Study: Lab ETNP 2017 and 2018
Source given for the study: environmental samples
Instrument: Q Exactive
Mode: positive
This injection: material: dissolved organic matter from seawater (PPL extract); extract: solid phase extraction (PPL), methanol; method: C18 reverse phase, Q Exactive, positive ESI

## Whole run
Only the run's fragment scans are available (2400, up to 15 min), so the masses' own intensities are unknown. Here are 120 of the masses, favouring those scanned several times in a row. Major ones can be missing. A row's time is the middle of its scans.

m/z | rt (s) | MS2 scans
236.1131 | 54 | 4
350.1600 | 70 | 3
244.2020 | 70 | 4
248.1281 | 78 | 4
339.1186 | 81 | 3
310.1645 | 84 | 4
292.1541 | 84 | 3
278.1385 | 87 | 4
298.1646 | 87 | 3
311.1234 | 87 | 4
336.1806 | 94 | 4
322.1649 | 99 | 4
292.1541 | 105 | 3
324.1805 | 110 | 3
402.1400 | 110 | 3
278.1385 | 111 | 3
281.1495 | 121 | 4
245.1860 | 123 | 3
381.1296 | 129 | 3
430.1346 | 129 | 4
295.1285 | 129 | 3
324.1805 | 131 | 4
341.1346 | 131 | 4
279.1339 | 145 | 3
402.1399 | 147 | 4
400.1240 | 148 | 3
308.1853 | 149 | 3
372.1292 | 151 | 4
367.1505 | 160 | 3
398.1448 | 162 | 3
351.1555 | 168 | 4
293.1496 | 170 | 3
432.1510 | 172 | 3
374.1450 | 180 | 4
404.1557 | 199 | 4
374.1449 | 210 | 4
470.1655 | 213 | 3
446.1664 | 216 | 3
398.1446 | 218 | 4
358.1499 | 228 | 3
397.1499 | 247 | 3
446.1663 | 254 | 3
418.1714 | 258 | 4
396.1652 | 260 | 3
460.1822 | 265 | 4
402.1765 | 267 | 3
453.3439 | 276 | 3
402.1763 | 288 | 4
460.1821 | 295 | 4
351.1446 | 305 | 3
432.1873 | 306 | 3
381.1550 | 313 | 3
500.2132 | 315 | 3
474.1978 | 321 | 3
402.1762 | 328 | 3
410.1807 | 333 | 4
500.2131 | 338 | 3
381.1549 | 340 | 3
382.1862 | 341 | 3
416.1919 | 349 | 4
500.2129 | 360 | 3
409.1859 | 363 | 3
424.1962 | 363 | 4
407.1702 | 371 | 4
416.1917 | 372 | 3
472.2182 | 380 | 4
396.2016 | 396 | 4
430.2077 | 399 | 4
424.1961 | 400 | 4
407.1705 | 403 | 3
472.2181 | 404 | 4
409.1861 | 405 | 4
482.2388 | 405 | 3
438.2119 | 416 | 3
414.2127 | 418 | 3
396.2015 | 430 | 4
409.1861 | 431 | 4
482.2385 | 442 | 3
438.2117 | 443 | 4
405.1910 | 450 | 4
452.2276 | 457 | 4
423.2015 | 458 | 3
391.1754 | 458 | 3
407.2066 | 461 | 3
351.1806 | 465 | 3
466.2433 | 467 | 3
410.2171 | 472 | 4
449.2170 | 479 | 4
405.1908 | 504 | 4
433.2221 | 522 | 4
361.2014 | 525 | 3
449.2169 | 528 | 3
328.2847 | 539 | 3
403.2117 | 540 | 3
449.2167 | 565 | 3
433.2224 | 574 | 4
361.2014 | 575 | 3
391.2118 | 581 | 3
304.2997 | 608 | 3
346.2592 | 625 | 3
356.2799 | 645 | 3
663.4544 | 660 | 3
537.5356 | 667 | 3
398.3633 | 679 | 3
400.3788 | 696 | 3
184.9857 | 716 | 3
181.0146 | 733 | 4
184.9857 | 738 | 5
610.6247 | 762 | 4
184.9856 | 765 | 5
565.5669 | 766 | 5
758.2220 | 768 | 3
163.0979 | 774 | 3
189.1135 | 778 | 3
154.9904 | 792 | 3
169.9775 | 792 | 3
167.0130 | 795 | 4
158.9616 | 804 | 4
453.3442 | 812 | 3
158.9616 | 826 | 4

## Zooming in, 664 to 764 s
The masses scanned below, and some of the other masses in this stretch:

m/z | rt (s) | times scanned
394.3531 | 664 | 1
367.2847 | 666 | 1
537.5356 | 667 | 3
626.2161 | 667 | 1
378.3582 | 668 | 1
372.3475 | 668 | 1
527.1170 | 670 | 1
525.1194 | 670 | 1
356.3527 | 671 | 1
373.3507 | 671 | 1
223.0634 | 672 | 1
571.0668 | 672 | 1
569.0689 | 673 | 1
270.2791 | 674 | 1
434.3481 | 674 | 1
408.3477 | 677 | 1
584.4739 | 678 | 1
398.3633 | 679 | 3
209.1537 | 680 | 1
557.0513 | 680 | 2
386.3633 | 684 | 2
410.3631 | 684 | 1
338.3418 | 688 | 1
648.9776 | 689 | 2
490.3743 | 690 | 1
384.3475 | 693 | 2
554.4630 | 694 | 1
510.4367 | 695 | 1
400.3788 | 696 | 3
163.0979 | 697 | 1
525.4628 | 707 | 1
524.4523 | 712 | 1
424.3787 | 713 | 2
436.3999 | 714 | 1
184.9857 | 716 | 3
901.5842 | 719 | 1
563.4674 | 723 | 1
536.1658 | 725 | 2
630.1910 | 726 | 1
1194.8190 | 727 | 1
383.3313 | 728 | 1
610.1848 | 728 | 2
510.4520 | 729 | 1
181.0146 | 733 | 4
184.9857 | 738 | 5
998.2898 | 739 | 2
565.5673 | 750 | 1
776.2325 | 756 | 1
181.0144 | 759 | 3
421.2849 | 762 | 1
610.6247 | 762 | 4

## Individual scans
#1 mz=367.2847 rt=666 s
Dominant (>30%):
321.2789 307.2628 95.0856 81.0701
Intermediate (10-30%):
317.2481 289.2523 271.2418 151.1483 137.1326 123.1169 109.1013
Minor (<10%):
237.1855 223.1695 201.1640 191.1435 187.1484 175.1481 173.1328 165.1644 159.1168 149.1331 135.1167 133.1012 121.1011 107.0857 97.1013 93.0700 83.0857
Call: Ion C22H39O4+, likely [M+H]+ of C22H38O4; structure open. (p = 0.83).
Fragment ions:
- 81.0701 C6H9+
- 83.0857 C6H11+
- 93.0700 C7H9+
- 95.0856 C7H11+
- 97.1013 C7H13+
- 107.0857 C8H11+
- 109.1013 C8H13+
- 121.1011 C9H13+
- 123.1169 C9H15+
- 133.1012 C10H13+
- 135.1167 C10H15+
- 137.1326 C10H17+
- 149.1331 C11H17+
- 151.1483 C11H19+
- 159.1168 C12H15+
- 165.1644 C12H21+
- 173.1328 C13H17+
- 175.1481 C13H19+ (loss of C9H20O4)
- 187.1484 C14H19+
- 201.1640 C15H21+
- 223.1695 C14H23O2+ (loss of C8H16O2)
- 237.1855 C15H25O2+ (loss of C7H14O2)
- 271.2418 C20H31+
- 289.2523 C20H33O+ (loss of C2H6O3)
- 307.2628 C20H35O2+ (loss of C2H4O2)
- 317.2481 C21H33O2+
- 321.2789 C21H37O2+ (loss of CH2O2)

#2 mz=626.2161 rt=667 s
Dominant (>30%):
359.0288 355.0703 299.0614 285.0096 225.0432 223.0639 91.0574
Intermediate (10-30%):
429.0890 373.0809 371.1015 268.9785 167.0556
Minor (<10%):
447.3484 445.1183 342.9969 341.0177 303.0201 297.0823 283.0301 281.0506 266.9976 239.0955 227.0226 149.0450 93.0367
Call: Reads as siloxane background ion. (p = 0.95)

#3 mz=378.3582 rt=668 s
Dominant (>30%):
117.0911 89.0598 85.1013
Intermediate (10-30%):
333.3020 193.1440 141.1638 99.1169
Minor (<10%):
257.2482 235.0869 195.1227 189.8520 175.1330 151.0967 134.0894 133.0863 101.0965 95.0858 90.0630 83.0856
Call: Ion formula probably C21H48NO4+. (p = 0.65). Class: Organooxygen compounds.
Ranked candidates for C21H44O4 [M+NH4]+:
- 1-[2-[2-(2-propoxyethoxy)ethoxy]ethoxy]dodecane, CCCCCCCCCCCCOCCOCCOCCOCCC (0.17)
- not listed (0.83)
Fragment ions:
- 85.1013 C6H13+
- 95.0858 C7H11+
- 99.1169 C7H15+
- 117.0911 C6H13O2+
- 141.1638 C10H21+
- 151.0967 C6H15O4+
- 175.1330 C9H19O3+
- 193.1440 C9H21O4+ (loss of C12H27N)

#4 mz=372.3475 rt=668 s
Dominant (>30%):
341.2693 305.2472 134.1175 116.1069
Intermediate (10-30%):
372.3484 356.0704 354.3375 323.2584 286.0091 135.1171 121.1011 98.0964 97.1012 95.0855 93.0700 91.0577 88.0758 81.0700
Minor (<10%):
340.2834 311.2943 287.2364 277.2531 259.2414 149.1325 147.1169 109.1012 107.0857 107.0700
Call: Ion formula probably C22H46NO3+. (p = 0.66).
Fragment ions:
- 81.0700 C6H9+
- 88.0758 C4H10NO+
- 93.0700 C7H9+
- 95.0855 C7H11+
- 97.1012 C7H13+
- 98.0964 C6H12N+
- 107.0700 C4H11O3+
- 107.0857 C8H11+
- 109.1012 C8H13+
- 116.1069 C6H14NO+
- 121.1011 C9H13+
- 134.1175 C6H16NO2+
- 135.1171 C10H15+
- 147.1169 C11H15+
- 149.1325 C11H17+
- 259.2414 C19H31+
- 277.2531 C19H33O+
- 311.2943 C20H39O2+ (loss of C2H7NO)
- 354.3375 C22H44NO2+ (loss of H2O)
- 372.3484 C22H46NO3+ precursor

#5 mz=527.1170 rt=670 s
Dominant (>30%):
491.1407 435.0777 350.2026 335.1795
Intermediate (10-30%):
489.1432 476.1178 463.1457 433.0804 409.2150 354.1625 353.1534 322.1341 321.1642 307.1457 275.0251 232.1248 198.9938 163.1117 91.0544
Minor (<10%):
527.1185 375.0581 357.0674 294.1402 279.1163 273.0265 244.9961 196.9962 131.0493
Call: Precursor loses HCl to 491.1407. By mass alone: 163.1117 C11H15O+, 91.0544 C7H7+.

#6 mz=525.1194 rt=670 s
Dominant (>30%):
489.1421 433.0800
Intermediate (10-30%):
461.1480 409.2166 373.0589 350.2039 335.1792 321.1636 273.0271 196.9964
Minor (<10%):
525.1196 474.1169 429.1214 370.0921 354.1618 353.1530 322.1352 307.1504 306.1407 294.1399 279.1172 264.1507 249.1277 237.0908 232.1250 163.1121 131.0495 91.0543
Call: Precursor loses HCl to 489.1421. By mass alone: 163.1121 C11H15O+, 91.0543 C7H7+.

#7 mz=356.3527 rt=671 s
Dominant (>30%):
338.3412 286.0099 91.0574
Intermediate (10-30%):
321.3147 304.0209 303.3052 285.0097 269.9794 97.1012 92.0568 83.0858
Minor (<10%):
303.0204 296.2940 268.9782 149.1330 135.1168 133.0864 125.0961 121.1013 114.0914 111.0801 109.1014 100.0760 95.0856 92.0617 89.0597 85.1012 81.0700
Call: Ion C22H46NO2+, likely [M+H]+ of C22H45NO2; structure open. Much of the strong signal is not assigned to this ion.

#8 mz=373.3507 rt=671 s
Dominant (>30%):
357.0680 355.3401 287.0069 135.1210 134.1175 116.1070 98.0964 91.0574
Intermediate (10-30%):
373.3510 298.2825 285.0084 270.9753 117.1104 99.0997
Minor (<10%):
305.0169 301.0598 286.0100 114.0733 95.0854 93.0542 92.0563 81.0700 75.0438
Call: Ion formula probably C22H46NO3+. What was isolated is the M+1 isotope of that ion.

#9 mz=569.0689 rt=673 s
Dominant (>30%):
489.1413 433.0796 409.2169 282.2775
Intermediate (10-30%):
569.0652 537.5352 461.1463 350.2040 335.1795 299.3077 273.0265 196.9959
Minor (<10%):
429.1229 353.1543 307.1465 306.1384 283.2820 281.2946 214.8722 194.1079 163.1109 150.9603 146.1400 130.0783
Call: Ion C29H31Br2O2+, likely [M+H]+ of C29H30Br2O2; structure open. (p = 0.75).
Fragment ions:
- 163.1109 C11H15O+
- 196.9959 C9H10Br+
- 273.0265 C15H14Br+
- 429.1229 C27H26Br+ (loss of C2H5BrO2)
- 433.0796 C25H22BrO2+ (loss of C4H9Br)
- 461.1463 C28H30BrO+ (loss of CHBrO)
- 489.1413 C29H30BrO2+ (loss of HBr)
- 569.0652 C29H31Br2O2+ precursor

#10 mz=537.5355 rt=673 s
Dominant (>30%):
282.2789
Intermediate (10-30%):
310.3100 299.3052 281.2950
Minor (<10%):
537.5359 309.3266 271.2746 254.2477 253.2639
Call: [M+H]+ of C34H68N2O2; a weak lead is N-[2-(hexadecanoylamino)ethyl]hexadecanamide, CCCCCCCCCCCCCCCC(=O)NCCNC(=O)CCCCCCCCCCCCCCC or something close to it. (p = 0.57). Class: Fatty Acyls.
Fragment ions:
- 254.2477 C16H32NO+
- 281.2950 C18H37N2+
- 282.2789 C18H36NO+
- 299.3052 C18H39N2O+
- 310.3100 C20H40NO+
- 537.5359 C34H69N2O2+ precursor

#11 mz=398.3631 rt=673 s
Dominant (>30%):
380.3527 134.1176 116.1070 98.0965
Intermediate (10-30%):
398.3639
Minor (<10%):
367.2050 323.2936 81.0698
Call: A weak lead: FA 18:1 amide of diisopropanolamine, C24H47NO3, [M+H]+. (p = 0.66).
Fragment ions:
- 81.0698 C6H9+
- 98.0965 C6H12N+
- 116.1070 C6H14NO+
- 134.1176 C6H16NO2+
- 323.2936 C21H39O2+ (loss of C3H9NO)
- 380.3527 C24H46NO2+ (loss of H2O)
- 398.3639 C24H48NO3+ precursor

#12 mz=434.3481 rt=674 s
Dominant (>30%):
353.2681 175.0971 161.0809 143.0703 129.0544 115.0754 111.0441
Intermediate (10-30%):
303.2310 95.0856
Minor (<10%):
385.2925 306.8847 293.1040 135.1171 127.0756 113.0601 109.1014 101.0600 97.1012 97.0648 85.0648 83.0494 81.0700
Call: Ion C23H48NO6+, likely [M+NH4]+ of C23H44O6; structure open. (p = 0.96).
Fragment ions:
- 81.0700 C6H9+
- 83.0494 C5H7O+
- 85.0648 C5H9O+
- 95.0856 C7H11+
- 97.0648 C6H9O+
- 97.1012 C7H13+
- 101.0600 C5H9O2+
- 109.1014 C8H13+
- 111.0441 C6H7O2+
- 113.0601 C6H9O2+
- 115.0754 C6H11O2+
- 127.0756 C7H11O2+
- 129.0544 C6H9O3+
- 135.1171 C10H15+
- 143.0703 C7H11O3+
- 161.0809 C7H13O4+
- 175.0971 C8H15O4+
- 303.2310 C20H31O2+
- 353.2681 C21H37O4+

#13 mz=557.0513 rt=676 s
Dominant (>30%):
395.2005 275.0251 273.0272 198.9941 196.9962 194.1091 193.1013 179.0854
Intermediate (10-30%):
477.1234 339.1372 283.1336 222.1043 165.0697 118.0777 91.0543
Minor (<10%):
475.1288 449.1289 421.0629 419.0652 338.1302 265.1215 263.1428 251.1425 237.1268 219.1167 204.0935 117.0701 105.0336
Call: By mass alone: 117.0701 C9H9+, 91.0543 C7H7+. Often a marker: 91.0543 (benzyl or tropylium); isomers are possible.

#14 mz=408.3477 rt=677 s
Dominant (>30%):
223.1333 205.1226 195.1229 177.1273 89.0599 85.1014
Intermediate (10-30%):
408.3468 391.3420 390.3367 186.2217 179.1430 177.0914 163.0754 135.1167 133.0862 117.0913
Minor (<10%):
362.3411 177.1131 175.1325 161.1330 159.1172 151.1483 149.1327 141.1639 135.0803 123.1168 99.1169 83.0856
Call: Ion formula C25H46NO3+; adduct and structure open. (p = 0.99).
Fragment ions:
- 83.0856 C6H11+
- 85.1014 C6H13+
- 99.1169 C7H15+
- 117.0913 C6H13O2+
- 123.1168 C9H15+
- 135.0803 C9H11O+
- 135.1167 C10H15+
- 141.1639 C10H21+
- 149.1327 C11H17+
- 151.1483 C11H19+
- 159.1172 C12H15+
- 161.1330 C12H17+
- 163.0754 C10H11O2+
- 175.1325 C9H19O3+
- 177.0914 C11H13O2+
- 177.1273 C12H17O+
- 179.1430 C12H19O+
- 186.2217 C12H28N+
- 205.1226 C13H17O2+
- 223.1333 C13H19O3+ (loss of C12H27N)
- 362.3411 C24H44NO+ (loss of CH2O2)
- 390.3367 C25H44NO2+ (loss of H2O)
- 408.3468 C25H46NO3+ precursor

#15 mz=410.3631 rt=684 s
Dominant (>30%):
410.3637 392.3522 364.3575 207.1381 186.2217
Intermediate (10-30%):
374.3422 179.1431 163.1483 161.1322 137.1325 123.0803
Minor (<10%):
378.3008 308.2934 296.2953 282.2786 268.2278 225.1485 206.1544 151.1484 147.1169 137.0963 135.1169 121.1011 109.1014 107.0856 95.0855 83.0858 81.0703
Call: Ion C25H48NO3+, likely [M+H]+ of C25H47NO3; structure open. (p = 0.96).
Fragment ions:
- 83.0858 C6H11+
- 95.0855 C7H11+
- 107.0856 C8H11+
- 109.1014 C8H13+
- 121.1011 C9H13+
- 123.0803 C8H11O+
- 137.0963 C9H13O+
- 137.1325 C10H17+
- 147.1169 C11H15+
- 151.1484 C11H19+
- 161.1322 C12H17+
- 163.1483 C12H19+
- 179.1431 C12H19O+
- 186.2217 C12H28N+
- 206.1544 C13H20NO+
- 207.1381 C13H19O2+
- 225.1485 C13H21O3+ (loss of C12H27N)
- 268.2278 C16H30NO2+ (loss of C9H18O)
- 282.2786 C18H36NO+ (loss of C7H12O2)
- 296.2953 C19H38NO+ (loss of C6H10O2)
- 364.3575 C24H46NO+ (loss of CH2O2)
- 374.3422 C25H44NO+ (loss of 2 H2O)
- 392.3522 C25H46NO2+ (loss of H2O)
- 410.3637 C25H48NO3+ precursor

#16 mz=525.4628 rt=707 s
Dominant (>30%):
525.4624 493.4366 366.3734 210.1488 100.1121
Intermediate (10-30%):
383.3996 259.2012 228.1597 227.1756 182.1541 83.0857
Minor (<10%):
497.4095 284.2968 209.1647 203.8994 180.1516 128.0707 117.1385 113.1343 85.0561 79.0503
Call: Ion C31H61N2O4+, likely [M+H]+ of C31H60N2O4; structure open. (p = 0.97). Class: Fatty Acyls.
Fragment ions:
- 83.0857 C6H11+
- 100.1121 C6H14N+
- 128.0707 C6H10NO2+
- 182.1541 C11H20NO+
- 209.1647 C12H21N2O+
- 210.1488 C12H20NO2+
- 227.1756 C12H23N2O2+
- 228.1597 C12H22NO3+
- 259.2012 C13H27N2O3+
- 366.3734 C24H48NO+ (loss of C7H13NO3)
- 383.3996 C24H51N2O+ (loss of C7H10O3)
- 493.4366 C30H57N2O3+ (loss of CH4O)
- 525.4624 C31H61N2O4+ precursor

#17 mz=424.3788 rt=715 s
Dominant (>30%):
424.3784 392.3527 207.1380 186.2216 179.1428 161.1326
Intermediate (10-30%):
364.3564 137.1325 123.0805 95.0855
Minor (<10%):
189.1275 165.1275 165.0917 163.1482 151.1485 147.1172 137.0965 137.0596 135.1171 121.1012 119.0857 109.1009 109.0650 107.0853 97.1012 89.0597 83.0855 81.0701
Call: Ion C26H50NO3+, likely [M+H]+ of C26H49NO3; structure open. (p = 0.99).
Fragment ions:
- 83.0855 C6H11+
- 95.0855 C7H11+
- 97.1012 C7H13+
- 107.0853 C8H11+
- 109.0650 C7H9O+
- 121.1012 C9H13+
- 123.0805 C8H11O+
- 137.1325 C10H17+
- 147.1172 C11H15+
- 161.1326 C12H17+
- 179.1428 C12H19O+
- 186.2216 C12H28N+
- 207.1380 C13H19O2+
- 364.3564 C24H46NO+ (loss of C2H4O2)
- 392.3527 C25H46NO2+ (loss of CH4O)
- 424.3784 C26H50NO3+ precursor

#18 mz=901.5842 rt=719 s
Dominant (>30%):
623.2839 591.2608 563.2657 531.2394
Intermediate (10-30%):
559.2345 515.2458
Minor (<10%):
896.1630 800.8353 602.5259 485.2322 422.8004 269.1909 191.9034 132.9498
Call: Ion C56H77N4O6+, likely [M+H]+ of C56H76N4O6; structure open. (p = 0.91). Class: Tetrapyrroles and derivatives.
Fragment ions:
- 269.1909 C19H25O+
- 531.2394 C33H31N4O3+
- 559.2345 C34H31N4O4+
- 563.2657 C34H35N4O4+
- 591.2608 C35H35N4O5+

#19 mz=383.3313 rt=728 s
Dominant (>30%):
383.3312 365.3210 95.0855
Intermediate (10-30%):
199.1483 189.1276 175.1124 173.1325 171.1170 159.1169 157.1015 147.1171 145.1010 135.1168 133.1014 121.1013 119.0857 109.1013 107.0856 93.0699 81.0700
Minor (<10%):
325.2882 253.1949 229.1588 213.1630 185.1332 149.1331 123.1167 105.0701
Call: Ion formula C27H43O+; adduct and structure open. (p = 1.00). Class: Steroids and steroid derivatives.
Fragment ions:
- 81.0700 C6H9+
- 93.0699 C7H9+
- 95.0855 C7H11+
- 105.0701 C8H9+
- 107.0856 C8H11+
- 109.1013 C8H13+
- 119.0857 C9H11+
- 121.1013 C9H13+
- 123.1167 C9H15+
- 133.1014 C10H13+
- 135.1168 C10H15+
- 145.1010 C11H13+
- 147.1171 C11H15+
- 149.1331 C11H17+
- 157.1015 C12H13+
- 159.1169 C12H15+
- 171.1170 C13H15+
- 173.1325 C13H17+
- 175.1124 C12H15O+
- 185.1332 C14H17+ (loss of C13H26O)
- 189.1276 C13H17O+ (loss of C14H26)
- 199.1483 C15H19+ (loss of C12H24O)
- 213.1630 C16H21+ (loss of C11H22O)
- 229.1588 C16H21O+ (loss of C11H22)
- 253.1949 C19H25+ (loss of C8H18O)
- 325.2882 C24H37+ (loss of C3H6O)
- 365.3210 C27H41+ (loss of H2O)
- 383.3312 C27H43O+ precursor

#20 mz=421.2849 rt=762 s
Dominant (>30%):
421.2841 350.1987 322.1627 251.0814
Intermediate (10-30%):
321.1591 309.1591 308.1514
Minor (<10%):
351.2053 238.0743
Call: Ion C27H37N2O2+, likely [M+H]+ of C27H36N2O2; structure open. (p = 0.99). Class: Anthracenes.
Ranked candidates for C27H36N2O2 [M+H]+:
- 1-(2-ethylhexylamino)-4-(pentylamino)anthracene-9,10-dione, CCCCCNc1ccc(NCC(CC)CCCC)c2c1C(=O)c1ccccc1C2=O (0.10)
- CCCCCCCCNc1ccc(NCCCCC)c2c1C(=O)c1ccccc1C2=O (in silico) (0.09)
- CCCCC(CC)CNc1ccc(NCCC(C)C)c2c1C(=O)c1ccccc1C2=O (0.09)
- not listed (0.72)
Fragment ions:
- 251.0814 C15H11N2O2+ (loss of C12H26)
- 308.1514 C19H20N2O2+•
- 309.1591 C19H21N2O2+ (loss of C8H16)
- 321.1591 C20H21N2O2+ (loss of C7H16)
- 350.1987 C22H26N2O2+•
- 421.2841 C27H37N2O2+ precursor

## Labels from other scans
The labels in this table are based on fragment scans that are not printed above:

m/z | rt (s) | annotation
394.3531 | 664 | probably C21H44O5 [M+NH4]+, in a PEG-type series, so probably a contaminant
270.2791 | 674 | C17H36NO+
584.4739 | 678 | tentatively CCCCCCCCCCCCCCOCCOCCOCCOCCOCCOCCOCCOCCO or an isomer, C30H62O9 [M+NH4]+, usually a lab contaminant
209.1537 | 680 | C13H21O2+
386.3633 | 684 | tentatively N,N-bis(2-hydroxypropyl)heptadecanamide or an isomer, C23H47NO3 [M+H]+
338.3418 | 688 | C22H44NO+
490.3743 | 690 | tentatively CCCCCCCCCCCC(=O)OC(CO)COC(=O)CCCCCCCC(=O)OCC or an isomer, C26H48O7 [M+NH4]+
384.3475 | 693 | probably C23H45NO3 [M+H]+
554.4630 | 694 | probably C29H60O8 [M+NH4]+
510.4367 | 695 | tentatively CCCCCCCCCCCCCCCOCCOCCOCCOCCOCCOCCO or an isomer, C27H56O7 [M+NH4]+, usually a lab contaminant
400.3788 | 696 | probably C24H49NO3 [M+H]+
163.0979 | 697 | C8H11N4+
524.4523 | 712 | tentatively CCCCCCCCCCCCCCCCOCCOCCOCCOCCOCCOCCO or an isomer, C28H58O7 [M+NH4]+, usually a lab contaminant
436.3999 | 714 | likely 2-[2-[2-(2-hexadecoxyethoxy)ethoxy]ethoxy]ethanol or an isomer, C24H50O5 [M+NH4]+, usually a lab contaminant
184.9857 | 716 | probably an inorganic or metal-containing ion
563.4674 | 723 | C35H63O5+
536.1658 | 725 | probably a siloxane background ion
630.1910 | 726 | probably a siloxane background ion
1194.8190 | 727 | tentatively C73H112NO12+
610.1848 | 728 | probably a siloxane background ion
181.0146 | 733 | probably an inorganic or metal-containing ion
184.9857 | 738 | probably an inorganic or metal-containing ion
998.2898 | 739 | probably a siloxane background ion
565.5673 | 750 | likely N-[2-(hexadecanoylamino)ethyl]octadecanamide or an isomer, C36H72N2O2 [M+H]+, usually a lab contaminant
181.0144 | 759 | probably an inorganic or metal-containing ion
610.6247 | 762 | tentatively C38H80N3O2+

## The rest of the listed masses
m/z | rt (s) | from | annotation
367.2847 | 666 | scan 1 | probably C22H38O4 [M+H]+
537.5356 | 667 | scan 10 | tentatively N-[2-(hexadecanoylamino)ethyl]hexadecanamide or an isomer, C34H68N2O2 [M+H]+, usually a lab contaminant
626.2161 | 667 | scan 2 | probably a siloxane background ion
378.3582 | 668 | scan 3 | tentatively C21H48NO4+
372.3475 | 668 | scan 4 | tentatively C22H46NO3+
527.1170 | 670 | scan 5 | not assigned
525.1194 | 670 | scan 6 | not assigned
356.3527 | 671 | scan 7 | probably C22H45NO2 [M+H]+ (the spectrum may be mixed)
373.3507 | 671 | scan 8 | perhaps an isotope peak of C22H46NO3+
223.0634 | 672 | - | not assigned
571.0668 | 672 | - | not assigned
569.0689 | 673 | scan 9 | probably C29H30Br2O2 [M+H]+
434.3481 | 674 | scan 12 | probably C23H44O6 [M+NH4]+
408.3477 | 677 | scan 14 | C25H46NO3+
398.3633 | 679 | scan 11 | tentatively FA 18:1 amide of diisopropanolamine, C24H47NO3 [M+H]+, usually a lab contaminant
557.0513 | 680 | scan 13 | not assigned
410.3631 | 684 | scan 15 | probably C25H47NO3 [M+H]+
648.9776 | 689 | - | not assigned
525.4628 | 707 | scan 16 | probably C31H60N2O4 [M+H]+
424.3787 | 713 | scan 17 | probably C26H49NO3 [M+H]+
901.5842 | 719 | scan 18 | probably C56H76N4O6 [M+H]+
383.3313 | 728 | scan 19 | C27H43O+
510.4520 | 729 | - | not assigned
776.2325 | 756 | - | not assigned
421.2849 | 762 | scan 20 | probably C27H36N2O2 [M+H]+